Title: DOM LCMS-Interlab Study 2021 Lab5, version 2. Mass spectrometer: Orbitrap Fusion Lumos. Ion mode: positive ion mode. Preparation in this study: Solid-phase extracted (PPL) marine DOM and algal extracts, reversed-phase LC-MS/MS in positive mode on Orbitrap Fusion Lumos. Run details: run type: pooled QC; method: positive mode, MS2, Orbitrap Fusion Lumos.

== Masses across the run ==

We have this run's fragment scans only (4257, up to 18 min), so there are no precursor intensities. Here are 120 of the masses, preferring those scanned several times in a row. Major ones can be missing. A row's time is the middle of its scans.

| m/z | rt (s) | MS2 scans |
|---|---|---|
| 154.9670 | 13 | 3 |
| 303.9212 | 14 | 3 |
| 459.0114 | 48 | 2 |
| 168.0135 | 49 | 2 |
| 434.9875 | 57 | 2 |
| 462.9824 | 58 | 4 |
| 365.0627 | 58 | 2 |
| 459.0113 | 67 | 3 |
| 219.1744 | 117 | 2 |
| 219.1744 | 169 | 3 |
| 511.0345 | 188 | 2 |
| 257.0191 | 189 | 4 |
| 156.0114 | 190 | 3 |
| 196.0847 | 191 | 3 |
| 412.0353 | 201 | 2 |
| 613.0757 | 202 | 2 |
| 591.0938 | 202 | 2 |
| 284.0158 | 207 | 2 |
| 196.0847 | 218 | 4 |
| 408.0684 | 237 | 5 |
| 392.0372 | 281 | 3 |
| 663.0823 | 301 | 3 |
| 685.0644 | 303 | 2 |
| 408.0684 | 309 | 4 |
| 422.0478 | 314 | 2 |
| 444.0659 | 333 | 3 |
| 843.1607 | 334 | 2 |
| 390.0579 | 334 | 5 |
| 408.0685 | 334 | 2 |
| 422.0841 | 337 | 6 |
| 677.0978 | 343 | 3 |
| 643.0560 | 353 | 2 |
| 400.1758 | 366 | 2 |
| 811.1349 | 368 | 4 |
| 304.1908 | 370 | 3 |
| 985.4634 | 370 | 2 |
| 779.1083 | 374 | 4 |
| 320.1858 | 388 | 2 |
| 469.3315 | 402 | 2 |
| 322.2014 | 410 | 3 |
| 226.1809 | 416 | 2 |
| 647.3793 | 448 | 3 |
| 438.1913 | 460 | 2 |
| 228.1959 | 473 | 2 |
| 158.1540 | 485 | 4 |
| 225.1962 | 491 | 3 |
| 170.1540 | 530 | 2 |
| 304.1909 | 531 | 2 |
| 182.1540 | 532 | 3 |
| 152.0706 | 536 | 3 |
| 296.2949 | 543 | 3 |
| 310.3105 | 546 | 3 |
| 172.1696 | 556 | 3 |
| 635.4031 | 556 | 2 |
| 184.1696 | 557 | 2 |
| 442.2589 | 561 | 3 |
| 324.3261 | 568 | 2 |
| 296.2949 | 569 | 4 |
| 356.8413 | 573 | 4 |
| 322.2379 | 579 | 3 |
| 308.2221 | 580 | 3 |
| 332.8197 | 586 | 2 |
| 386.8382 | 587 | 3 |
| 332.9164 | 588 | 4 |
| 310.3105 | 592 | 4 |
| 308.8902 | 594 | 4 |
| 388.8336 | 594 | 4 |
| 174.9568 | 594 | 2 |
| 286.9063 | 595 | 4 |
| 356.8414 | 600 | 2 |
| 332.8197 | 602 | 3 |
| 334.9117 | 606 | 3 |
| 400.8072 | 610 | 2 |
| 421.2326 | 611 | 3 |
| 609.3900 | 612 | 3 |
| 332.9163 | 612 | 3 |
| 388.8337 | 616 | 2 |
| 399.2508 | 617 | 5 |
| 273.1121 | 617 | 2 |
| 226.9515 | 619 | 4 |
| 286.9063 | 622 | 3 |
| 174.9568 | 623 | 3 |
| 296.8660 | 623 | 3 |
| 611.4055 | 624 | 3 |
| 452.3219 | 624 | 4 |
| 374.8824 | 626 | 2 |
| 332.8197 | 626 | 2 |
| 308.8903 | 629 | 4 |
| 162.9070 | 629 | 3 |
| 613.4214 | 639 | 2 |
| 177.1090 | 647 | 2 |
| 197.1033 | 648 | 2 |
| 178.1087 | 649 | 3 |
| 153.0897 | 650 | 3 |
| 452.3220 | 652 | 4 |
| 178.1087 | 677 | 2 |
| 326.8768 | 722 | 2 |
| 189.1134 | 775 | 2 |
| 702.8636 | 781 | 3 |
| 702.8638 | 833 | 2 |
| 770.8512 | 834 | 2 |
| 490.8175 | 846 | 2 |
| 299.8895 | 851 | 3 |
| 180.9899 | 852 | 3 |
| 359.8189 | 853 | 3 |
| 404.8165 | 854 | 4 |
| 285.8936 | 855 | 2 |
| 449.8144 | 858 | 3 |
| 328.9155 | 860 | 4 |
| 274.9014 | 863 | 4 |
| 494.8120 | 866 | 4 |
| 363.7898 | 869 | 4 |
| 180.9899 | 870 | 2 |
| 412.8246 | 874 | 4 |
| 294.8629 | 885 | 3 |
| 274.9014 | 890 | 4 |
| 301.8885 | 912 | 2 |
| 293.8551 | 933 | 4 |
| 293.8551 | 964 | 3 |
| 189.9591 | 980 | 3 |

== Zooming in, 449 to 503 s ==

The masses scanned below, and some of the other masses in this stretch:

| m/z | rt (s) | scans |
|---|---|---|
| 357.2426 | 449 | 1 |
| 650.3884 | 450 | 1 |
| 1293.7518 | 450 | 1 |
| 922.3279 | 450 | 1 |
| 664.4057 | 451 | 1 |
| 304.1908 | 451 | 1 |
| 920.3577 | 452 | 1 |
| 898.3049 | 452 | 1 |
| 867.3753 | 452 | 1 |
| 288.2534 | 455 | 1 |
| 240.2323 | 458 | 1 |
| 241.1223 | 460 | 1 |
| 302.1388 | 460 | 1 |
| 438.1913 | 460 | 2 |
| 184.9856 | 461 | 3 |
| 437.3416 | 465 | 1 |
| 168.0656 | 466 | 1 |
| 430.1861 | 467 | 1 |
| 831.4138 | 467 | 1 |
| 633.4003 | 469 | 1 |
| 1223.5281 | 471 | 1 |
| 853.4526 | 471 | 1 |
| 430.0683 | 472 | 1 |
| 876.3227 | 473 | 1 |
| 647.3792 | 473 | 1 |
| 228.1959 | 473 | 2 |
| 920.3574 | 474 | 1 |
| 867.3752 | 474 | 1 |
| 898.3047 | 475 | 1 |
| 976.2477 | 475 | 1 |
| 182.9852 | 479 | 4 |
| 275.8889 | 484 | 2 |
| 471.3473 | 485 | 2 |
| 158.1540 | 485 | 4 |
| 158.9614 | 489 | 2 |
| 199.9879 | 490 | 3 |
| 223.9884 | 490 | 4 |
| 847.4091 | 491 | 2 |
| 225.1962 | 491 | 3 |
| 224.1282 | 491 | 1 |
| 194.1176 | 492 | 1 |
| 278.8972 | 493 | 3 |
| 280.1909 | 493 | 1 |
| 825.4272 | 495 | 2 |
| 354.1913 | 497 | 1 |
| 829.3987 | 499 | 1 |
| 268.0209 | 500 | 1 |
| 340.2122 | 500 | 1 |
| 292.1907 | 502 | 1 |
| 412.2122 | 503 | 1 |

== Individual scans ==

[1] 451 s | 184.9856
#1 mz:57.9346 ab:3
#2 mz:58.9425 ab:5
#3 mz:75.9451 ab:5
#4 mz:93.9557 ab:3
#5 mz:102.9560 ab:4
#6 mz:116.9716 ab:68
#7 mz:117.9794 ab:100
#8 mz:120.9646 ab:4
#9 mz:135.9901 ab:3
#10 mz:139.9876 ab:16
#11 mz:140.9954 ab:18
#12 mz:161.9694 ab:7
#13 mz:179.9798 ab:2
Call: Likely inorganic or metal-containing ion. Confidence 0.80.

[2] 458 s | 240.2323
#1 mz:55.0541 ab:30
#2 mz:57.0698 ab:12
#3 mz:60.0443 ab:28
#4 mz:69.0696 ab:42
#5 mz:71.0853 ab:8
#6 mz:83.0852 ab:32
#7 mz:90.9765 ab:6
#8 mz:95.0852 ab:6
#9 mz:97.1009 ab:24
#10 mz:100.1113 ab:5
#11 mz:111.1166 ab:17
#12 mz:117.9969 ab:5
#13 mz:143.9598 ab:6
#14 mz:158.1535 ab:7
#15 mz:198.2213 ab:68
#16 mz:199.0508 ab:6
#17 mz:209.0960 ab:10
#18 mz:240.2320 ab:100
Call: Composition C15H30NO+; not identified further. Confidence 1.00.
Assigned peaks:
  240.2320 = C15H30NO+ (precursor)
  198.2213 = C13H28N+ loss of C2H2O
  158.1535 = C9H20NO+ loss of C6H10
  111.1166 = C8H15+ loss of C7H15NO
  100.1113 = C6H14N+ loss of C9H16O
  97.1009 = C7H13+ loss of C8H17NO
  95.0852 = C7H11+ loss of C8H19NO
  83.0852 = C6H11+ loss of C9H19NO
  71.0853 = C5H11+ loss of C10H19NO
  69.0696 = C5H9+ loss of C10H21NO
  60.0443 = C2H6NO+ loss of C13H24
  57.0698 = C4H9+ loss of C11H21NO
  55.0541 = C4H7+ loss of C11H23NO

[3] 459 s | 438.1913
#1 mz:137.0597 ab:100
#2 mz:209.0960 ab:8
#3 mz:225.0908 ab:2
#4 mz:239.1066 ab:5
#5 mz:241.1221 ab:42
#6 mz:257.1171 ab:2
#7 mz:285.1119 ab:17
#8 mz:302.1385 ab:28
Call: Best ion formula, uncertain: C25H28NO6+. Confidence 0.88.
Assigned peaks:
  302.1385 = C17H20NO4+ loss of C8H8O2
  285.1119 = C17H17O4+ loss of C8H11NO2
  241.1221 = C16H17O2+ loss of C9H11NO4
  239.1066 = C16H15O2+ loss of C9H13NO4
  209.0960 = C15H13O+
  137.0597 = C8H9O2+

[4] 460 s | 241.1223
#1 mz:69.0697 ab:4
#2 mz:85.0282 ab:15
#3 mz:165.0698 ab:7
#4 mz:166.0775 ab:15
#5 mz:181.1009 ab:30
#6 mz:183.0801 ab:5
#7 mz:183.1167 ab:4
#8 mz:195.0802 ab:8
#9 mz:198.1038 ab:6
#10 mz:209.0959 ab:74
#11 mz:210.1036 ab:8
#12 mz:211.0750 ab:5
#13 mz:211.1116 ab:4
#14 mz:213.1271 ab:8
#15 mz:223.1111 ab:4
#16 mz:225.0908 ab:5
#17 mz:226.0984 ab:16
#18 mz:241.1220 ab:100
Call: Composition C16H17O2+; not identified further. Confidence 1.00.
Assigned peaks:
  241.1220 = C16H17O2+ (precursor)
  226.0984 = C15H14O2+•
  225.0908 = C15H13O2+ loss of CH4
  223.1111 = C16H15O+ loss of H2O
  213.1271 = C15H17O+ loss of CO
  211.1116 = C15H15O+ loss of CH2O
  211.0750 = C14H11O2+ loss of C2H6
  210.1036 = C15H14O+•
  209.0959 = C15H13O+ loss of CH4O
  195.0802 = C14H11O+ loss of C2H6O
  183.1167 = C14H15+ loss of C2H2O2
  183.0801 = C13H11O+ loss of C3H6O
  181.1009 = C14H13+ loss of C2H4O2
  166.0775 = C13H10+•
  165.0698 = C13H9+ loss of C3H8O2
  85.0282 = C4H5O2+ loss of C12H12
  69.0697 = C5H9+ loss of C11H8O2

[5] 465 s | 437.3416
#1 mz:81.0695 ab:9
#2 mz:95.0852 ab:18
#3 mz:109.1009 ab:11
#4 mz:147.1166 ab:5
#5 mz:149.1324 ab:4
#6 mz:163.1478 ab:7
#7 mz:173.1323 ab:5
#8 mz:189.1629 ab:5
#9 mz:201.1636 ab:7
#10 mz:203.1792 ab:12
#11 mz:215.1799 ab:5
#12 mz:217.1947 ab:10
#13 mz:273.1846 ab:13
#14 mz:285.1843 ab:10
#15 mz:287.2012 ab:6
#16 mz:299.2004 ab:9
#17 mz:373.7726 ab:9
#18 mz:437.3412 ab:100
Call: Composition C30H45O2+; not identified further. Confidence 1.00. Likely class: Prenol lipids.
Assigned peaks:
  437.3412 = C30H45O2+ (precursor)
  299.2004 = C20H27O2+ loss of C10H18
  285.1843 = C19H25O2+ loss of C11H20
  273.1846 = C18H25O2+ loss of C12H20
  217.1947 = C16H25+
  215.1799 = C16H23+
  203.1792 = C15H23+
  201.1636 = C15H21+
  189.1629 = C14H21+
  173.1323 = C13H17+
  163.1478 = C12H19+
  149.1324 = C11H17+
  147.1166 = C11H15+
  109.1009 = C8H13+
  95.0852 = C7H11+
  81.0695 = C6H9+

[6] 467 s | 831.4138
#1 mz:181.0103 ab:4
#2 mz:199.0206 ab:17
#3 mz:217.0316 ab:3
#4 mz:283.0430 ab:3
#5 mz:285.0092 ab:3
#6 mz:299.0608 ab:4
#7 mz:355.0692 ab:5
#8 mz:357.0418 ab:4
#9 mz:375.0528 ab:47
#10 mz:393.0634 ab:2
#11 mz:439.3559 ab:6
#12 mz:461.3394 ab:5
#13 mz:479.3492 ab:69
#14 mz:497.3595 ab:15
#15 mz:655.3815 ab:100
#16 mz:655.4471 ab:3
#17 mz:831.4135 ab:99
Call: Likely formula C42H64O15 ([M+Na]+, ion C42H64NaO15+). Confidence 1.00.
Assigned peaks:
  831.4135 = C42H64NaO15+ (precursor)
  655.3815 = C36H56NaO9+ loss of C6H8O6
  497.3595 = C30H50NaO4+
  479.3492 = C30H48NaO3+
  439.3559 = C30H47O2+
  375.0528 = C12H16NaO12+
  357.0418 = C12H14NaO11+
  199.0206 = C6H8NaO6+

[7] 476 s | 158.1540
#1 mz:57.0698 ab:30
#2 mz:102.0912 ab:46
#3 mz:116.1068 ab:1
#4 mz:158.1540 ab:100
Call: Likely formula C9H19NO ([M+H]+, ion C9H20NO+). Confidence 0.97.
Assigned peaks:
  158.1540 = C9H20NO+ (precursor)
  102.0912 = C5H12NO+ loss of C4H8
  57.0698 = C4H9+ loss of C5H11NO

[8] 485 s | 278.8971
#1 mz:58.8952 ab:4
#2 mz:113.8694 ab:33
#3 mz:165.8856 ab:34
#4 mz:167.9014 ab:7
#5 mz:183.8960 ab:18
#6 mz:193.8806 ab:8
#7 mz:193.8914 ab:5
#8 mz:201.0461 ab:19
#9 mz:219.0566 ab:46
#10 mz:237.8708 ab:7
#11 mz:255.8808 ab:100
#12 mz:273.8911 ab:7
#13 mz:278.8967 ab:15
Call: Likely inorganic or metal-containing ion. Confidence 0.80.

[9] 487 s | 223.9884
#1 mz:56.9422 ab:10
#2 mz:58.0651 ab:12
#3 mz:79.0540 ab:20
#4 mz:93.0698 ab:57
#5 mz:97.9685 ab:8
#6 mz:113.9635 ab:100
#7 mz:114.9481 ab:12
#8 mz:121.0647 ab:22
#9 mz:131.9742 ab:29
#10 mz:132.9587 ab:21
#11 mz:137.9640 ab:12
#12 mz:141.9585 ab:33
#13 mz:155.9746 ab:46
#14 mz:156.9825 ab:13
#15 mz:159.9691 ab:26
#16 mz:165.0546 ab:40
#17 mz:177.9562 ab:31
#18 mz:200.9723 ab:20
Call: Likely inorganic or metal-containing ion. Confidence 0.80.

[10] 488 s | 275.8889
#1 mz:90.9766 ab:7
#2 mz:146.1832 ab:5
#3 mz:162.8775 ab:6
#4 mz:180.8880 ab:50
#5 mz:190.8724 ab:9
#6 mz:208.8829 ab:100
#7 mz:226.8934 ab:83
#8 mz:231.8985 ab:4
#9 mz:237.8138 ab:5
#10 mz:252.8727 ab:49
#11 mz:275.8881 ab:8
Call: Likely inorganic or metal-containing ion. Confidence 0.80.

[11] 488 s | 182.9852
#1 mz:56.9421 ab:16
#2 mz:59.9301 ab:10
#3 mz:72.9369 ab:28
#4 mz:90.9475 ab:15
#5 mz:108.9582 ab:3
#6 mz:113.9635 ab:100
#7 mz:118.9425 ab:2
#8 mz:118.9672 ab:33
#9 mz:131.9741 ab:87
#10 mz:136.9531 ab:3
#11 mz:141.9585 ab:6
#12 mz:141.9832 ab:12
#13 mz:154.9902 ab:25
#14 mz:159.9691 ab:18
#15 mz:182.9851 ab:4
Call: Likely inorganic or metal-containing ion. Confidence 0.80.

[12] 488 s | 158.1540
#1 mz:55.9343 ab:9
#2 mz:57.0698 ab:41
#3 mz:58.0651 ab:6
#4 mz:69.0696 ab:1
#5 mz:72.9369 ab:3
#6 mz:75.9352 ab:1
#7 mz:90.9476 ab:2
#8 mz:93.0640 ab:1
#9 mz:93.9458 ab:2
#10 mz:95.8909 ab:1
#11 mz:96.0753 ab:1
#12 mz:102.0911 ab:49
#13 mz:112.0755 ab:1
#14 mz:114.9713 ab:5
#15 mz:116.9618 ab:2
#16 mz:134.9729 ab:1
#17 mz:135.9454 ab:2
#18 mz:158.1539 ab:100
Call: Likely formula C9H19NO ([M+H]+, ion C9H20NO+). A better scan would help confirm this. Confidence 0.91.
Assigned peaks:
  158.1539 = C9H20NO+ (precursor)
  102.0911 = C5H12NO+ loss of C4H8
  58.0651 = C3H8N+ loss of C6H12O
  57.0698 = C4H9+ loss of C5H11NO

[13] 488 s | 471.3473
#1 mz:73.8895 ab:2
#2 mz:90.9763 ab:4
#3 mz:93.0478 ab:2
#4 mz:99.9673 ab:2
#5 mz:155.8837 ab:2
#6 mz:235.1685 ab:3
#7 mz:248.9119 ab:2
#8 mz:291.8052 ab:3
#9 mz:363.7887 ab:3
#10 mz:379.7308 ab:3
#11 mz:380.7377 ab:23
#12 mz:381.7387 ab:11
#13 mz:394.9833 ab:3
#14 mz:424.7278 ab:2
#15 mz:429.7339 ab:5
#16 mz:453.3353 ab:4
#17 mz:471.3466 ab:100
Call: Composition C30H47O4+; not identified further. A better scan would help confirm this.

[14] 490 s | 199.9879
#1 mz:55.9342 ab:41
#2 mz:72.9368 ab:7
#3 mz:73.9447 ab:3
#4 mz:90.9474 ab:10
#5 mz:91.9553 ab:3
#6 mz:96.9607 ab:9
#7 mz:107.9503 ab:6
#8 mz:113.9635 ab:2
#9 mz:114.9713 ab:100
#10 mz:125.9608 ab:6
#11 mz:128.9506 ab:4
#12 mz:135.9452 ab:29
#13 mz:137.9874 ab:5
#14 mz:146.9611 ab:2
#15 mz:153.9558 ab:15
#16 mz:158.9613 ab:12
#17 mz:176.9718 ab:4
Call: Likely inorganic or metal-containing ion. Confidence 0.80.

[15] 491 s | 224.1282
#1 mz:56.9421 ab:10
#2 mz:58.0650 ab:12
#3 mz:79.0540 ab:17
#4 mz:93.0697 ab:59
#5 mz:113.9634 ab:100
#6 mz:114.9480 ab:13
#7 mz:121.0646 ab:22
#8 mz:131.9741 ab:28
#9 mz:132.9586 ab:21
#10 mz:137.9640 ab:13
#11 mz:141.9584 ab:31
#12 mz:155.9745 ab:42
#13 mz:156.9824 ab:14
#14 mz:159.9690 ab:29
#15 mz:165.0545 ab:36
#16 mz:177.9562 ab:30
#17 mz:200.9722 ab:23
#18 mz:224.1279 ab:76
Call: Best ion formula, uncertain: C12H18NO3+. Some main peaks are unassigned, so the spectrum may be mixed.

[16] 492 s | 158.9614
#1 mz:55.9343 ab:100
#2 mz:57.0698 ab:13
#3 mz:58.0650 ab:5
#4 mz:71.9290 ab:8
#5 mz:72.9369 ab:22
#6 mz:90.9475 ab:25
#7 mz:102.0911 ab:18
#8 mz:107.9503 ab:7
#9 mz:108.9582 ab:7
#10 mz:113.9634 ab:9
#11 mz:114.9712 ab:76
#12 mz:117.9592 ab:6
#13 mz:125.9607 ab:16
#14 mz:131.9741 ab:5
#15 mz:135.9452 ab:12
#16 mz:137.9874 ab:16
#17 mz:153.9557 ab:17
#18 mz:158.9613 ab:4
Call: Likely salt cluster ion. Confidence 0.80.

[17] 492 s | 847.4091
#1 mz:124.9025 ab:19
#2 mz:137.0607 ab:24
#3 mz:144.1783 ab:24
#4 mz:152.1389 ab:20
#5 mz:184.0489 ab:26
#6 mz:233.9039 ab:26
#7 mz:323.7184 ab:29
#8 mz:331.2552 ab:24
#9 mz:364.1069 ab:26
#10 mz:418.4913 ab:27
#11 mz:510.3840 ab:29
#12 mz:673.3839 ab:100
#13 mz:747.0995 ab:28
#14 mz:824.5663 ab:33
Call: Best ion formula, uncertain: C42H64NaO16+. Some main peaks are unassigned, so the spectrum may be mixed.

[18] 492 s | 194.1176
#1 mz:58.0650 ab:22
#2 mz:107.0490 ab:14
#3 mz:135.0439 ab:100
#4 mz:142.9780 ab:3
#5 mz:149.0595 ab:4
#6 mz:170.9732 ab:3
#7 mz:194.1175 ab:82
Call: Likely formula C11H16NO2 ([M]+, ion C11H16NO2+). Confidence 0.88.
Chance of each structure for C11H16NO2 [M]+:
  (4-carboxyphenyl)methyl-trimethylazanium, C[N+](C)(C)Cc1ccc(C(=O)O)cc1 (0.57)
  (3-carboxyphenyl)methyl-trimethylazanium, C[N+](C)(C)Cc1cccc(C(=O)O)c1 (0.06)
  none of these (0.37)
Assigned peaks:
  194.1175 = C11H16NO2+ (precursor)
  135.0439 = C8H7O2+ loss of C3H9N
  107.0490 = C7H7O+ loss of C4H9NO
  58.0650 = C3H8N+ loss of C8H8O2

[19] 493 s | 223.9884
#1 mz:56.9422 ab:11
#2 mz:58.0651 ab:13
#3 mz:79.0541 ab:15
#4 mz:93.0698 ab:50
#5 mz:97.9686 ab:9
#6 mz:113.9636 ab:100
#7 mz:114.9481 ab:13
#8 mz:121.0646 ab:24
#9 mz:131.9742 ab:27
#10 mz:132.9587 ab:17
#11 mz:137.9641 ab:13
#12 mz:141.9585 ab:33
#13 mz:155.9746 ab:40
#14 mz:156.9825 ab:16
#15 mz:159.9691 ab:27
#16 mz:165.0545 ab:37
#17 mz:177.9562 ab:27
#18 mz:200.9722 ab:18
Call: Likely inorganic or metal-containing ion. Confidence 0.80.

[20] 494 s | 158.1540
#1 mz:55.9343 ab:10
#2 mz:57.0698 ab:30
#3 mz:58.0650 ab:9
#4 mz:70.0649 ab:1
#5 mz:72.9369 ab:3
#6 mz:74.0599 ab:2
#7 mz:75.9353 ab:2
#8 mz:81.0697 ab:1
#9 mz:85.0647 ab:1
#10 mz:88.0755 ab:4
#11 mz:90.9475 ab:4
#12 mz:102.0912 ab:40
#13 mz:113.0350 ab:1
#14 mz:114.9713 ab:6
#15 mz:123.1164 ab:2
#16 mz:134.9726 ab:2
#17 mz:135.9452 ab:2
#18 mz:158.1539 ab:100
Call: Likely formula C9H19NO ([M+H]+, ion C9H20NO+). Confidence 0.80.
Assigned peaks:
  158.1539 = C9H20NO+ (precursor)
  123.1164 = C9H15+ loss of H2O + NH3
  102.0912 = C5H12NO+ loss of C4H8
  88.0755 = C4H10NO+ loss of C5H10
  74.0599 = C3H8NO+ loss of C6H12
  58.0650 = C3H8N+ loss of C6H12O
  57.0698 = C4H9+ loss of C5H11NO

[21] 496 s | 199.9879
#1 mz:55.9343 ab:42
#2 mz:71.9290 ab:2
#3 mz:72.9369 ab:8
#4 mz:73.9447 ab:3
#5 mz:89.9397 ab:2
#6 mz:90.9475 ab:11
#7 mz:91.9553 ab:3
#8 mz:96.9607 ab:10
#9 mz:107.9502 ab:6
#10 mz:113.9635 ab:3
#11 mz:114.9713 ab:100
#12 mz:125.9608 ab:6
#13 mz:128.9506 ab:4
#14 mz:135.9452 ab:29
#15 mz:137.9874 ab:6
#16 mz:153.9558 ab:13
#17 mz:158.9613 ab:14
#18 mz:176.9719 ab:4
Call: Likely inorganic or metal-containing ion. Confidence 0.80.

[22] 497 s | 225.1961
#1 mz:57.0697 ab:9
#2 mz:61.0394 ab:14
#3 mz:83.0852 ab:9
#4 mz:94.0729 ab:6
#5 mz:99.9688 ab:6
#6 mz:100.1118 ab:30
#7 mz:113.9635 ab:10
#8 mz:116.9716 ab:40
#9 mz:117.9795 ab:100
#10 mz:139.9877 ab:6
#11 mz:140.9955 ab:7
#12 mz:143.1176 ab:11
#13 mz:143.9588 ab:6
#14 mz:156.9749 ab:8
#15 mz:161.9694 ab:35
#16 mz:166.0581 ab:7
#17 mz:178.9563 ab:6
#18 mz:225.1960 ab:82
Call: Composition C13H25N2O+; not identified further. A better scan would help confirm this.

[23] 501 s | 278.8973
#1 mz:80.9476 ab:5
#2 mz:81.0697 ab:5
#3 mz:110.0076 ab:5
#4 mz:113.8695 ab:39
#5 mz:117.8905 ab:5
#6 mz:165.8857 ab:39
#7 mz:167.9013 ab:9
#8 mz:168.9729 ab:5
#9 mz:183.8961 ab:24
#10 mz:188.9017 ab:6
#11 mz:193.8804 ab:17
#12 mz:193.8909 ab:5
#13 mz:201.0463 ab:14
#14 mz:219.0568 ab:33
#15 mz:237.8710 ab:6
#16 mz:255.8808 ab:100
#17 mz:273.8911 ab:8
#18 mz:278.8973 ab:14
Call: Likely inorganic or metal-containing ion. Confidence 0.80.

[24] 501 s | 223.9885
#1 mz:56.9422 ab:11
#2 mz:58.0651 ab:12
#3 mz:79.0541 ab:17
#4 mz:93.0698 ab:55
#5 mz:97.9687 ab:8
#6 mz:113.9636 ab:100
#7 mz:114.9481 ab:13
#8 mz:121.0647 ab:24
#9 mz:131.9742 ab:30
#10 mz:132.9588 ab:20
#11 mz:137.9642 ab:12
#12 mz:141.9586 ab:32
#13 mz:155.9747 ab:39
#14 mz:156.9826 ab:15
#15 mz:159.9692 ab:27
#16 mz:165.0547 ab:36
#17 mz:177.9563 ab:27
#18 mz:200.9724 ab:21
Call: Likely inorganic or metal-containing ion. Confidence 0.80.

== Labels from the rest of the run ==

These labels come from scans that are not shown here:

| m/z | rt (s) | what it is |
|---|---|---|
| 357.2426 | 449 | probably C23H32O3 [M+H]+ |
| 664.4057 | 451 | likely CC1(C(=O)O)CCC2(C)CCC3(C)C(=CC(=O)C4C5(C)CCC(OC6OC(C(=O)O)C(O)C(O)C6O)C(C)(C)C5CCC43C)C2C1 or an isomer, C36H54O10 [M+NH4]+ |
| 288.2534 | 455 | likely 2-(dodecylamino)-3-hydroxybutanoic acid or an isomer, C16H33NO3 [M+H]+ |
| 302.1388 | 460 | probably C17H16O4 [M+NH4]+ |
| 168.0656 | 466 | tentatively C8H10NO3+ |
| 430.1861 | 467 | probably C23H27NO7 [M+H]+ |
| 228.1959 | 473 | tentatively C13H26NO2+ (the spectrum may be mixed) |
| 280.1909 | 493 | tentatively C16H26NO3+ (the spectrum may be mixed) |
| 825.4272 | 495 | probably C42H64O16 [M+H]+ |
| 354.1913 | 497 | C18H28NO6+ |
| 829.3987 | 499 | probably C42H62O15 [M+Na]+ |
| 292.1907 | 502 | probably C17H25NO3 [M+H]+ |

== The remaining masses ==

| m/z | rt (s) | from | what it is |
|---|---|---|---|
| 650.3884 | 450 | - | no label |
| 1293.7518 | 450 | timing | probably [2M+H]+ of the molecule that gives 664.4057 (C36H54O10) |
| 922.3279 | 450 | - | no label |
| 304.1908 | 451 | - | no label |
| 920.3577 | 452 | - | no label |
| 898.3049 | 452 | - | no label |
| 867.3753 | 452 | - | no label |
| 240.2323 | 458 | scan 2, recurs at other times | C15H30NO+ (perhaps background, or a peak's tail) |
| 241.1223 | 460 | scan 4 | C16H17O2+ |
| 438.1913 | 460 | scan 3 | tentatively C25H28NO6+ |
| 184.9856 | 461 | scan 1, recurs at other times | probably an inorganic or metal-containing ion (perhaps background, or a peak's tail) |
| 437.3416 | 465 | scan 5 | C30H45O2+ |
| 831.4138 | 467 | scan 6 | probably C42H64O15 [M+Na]+ |
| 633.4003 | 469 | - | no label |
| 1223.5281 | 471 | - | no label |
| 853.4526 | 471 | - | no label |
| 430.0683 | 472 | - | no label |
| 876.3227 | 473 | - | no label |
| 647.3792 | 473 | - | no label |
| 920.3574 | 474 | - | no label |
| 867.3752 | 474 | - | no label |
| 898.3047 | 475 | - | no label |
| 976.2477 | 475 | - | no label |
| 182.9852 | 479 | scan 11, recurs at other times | probably an inorganic or metal-containing ion (perhaps background, or a peak's tail) |
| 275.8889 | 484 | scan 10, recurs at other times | probably an inorganic or metal-containing ion (perhaps background, or a peak's tail) |
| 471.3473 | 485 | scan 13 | probably C30H47O4+ |
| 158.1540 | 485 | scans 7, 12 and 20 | probably C9H19NO [M+H]+ |
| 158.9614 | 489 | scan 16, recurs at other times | probably a salt cluster ion (perhaps background, or a peak's tail) |
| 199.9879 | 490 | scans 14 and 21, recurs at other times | probably an inorganic or metal-containing ion (perhaps background, or a peak's tail) |
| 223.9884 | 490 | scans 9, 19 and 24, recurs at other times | probably an inorganic or metal-containing ion (perhaps background, or a peak's tail) |
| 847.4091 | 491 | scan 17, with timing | probably [M+Na]+ of the molecule that gives 825.4272 (C42H64O16) |
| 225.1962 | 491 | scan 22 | probably C13H25N2O+ |
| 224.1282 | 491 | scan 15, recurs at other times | tentatively C12H18NO3+ (the spectrum may be mixed) (perhaps background, or a peak's tail) |
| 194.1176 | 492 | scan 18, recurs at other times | probably C11H16NO2 [M]+ (perhaps background, or a peak's tail) |
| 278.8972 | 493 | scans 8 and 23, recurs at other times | probably an inorganic or metal-containing ion (perhaps background, or a peak's tail) |
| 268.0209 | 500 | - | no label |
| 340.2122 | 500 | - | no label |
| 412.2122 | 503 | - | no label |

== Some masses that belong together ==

- At 451 s, 2 masses probably come from one molecule, likely CC1(C(=O)O)CCC2(C)CCC3(C)C(=CC(=O)C4C5(C)CCC(OC6OC(C(=O)O)C(O)C(O)C6O)C(C)(C)C5CCC43C)C2C1 or an isomer (C36H54O10): 664.4057 [M+NH4]+ and 1293.7518 [2M+H]+.
- At 495 s, 2 masses probably come from one molecule, C42H64O16: 825.4272 [M+H]+ and 847.4091 [M+Na]+.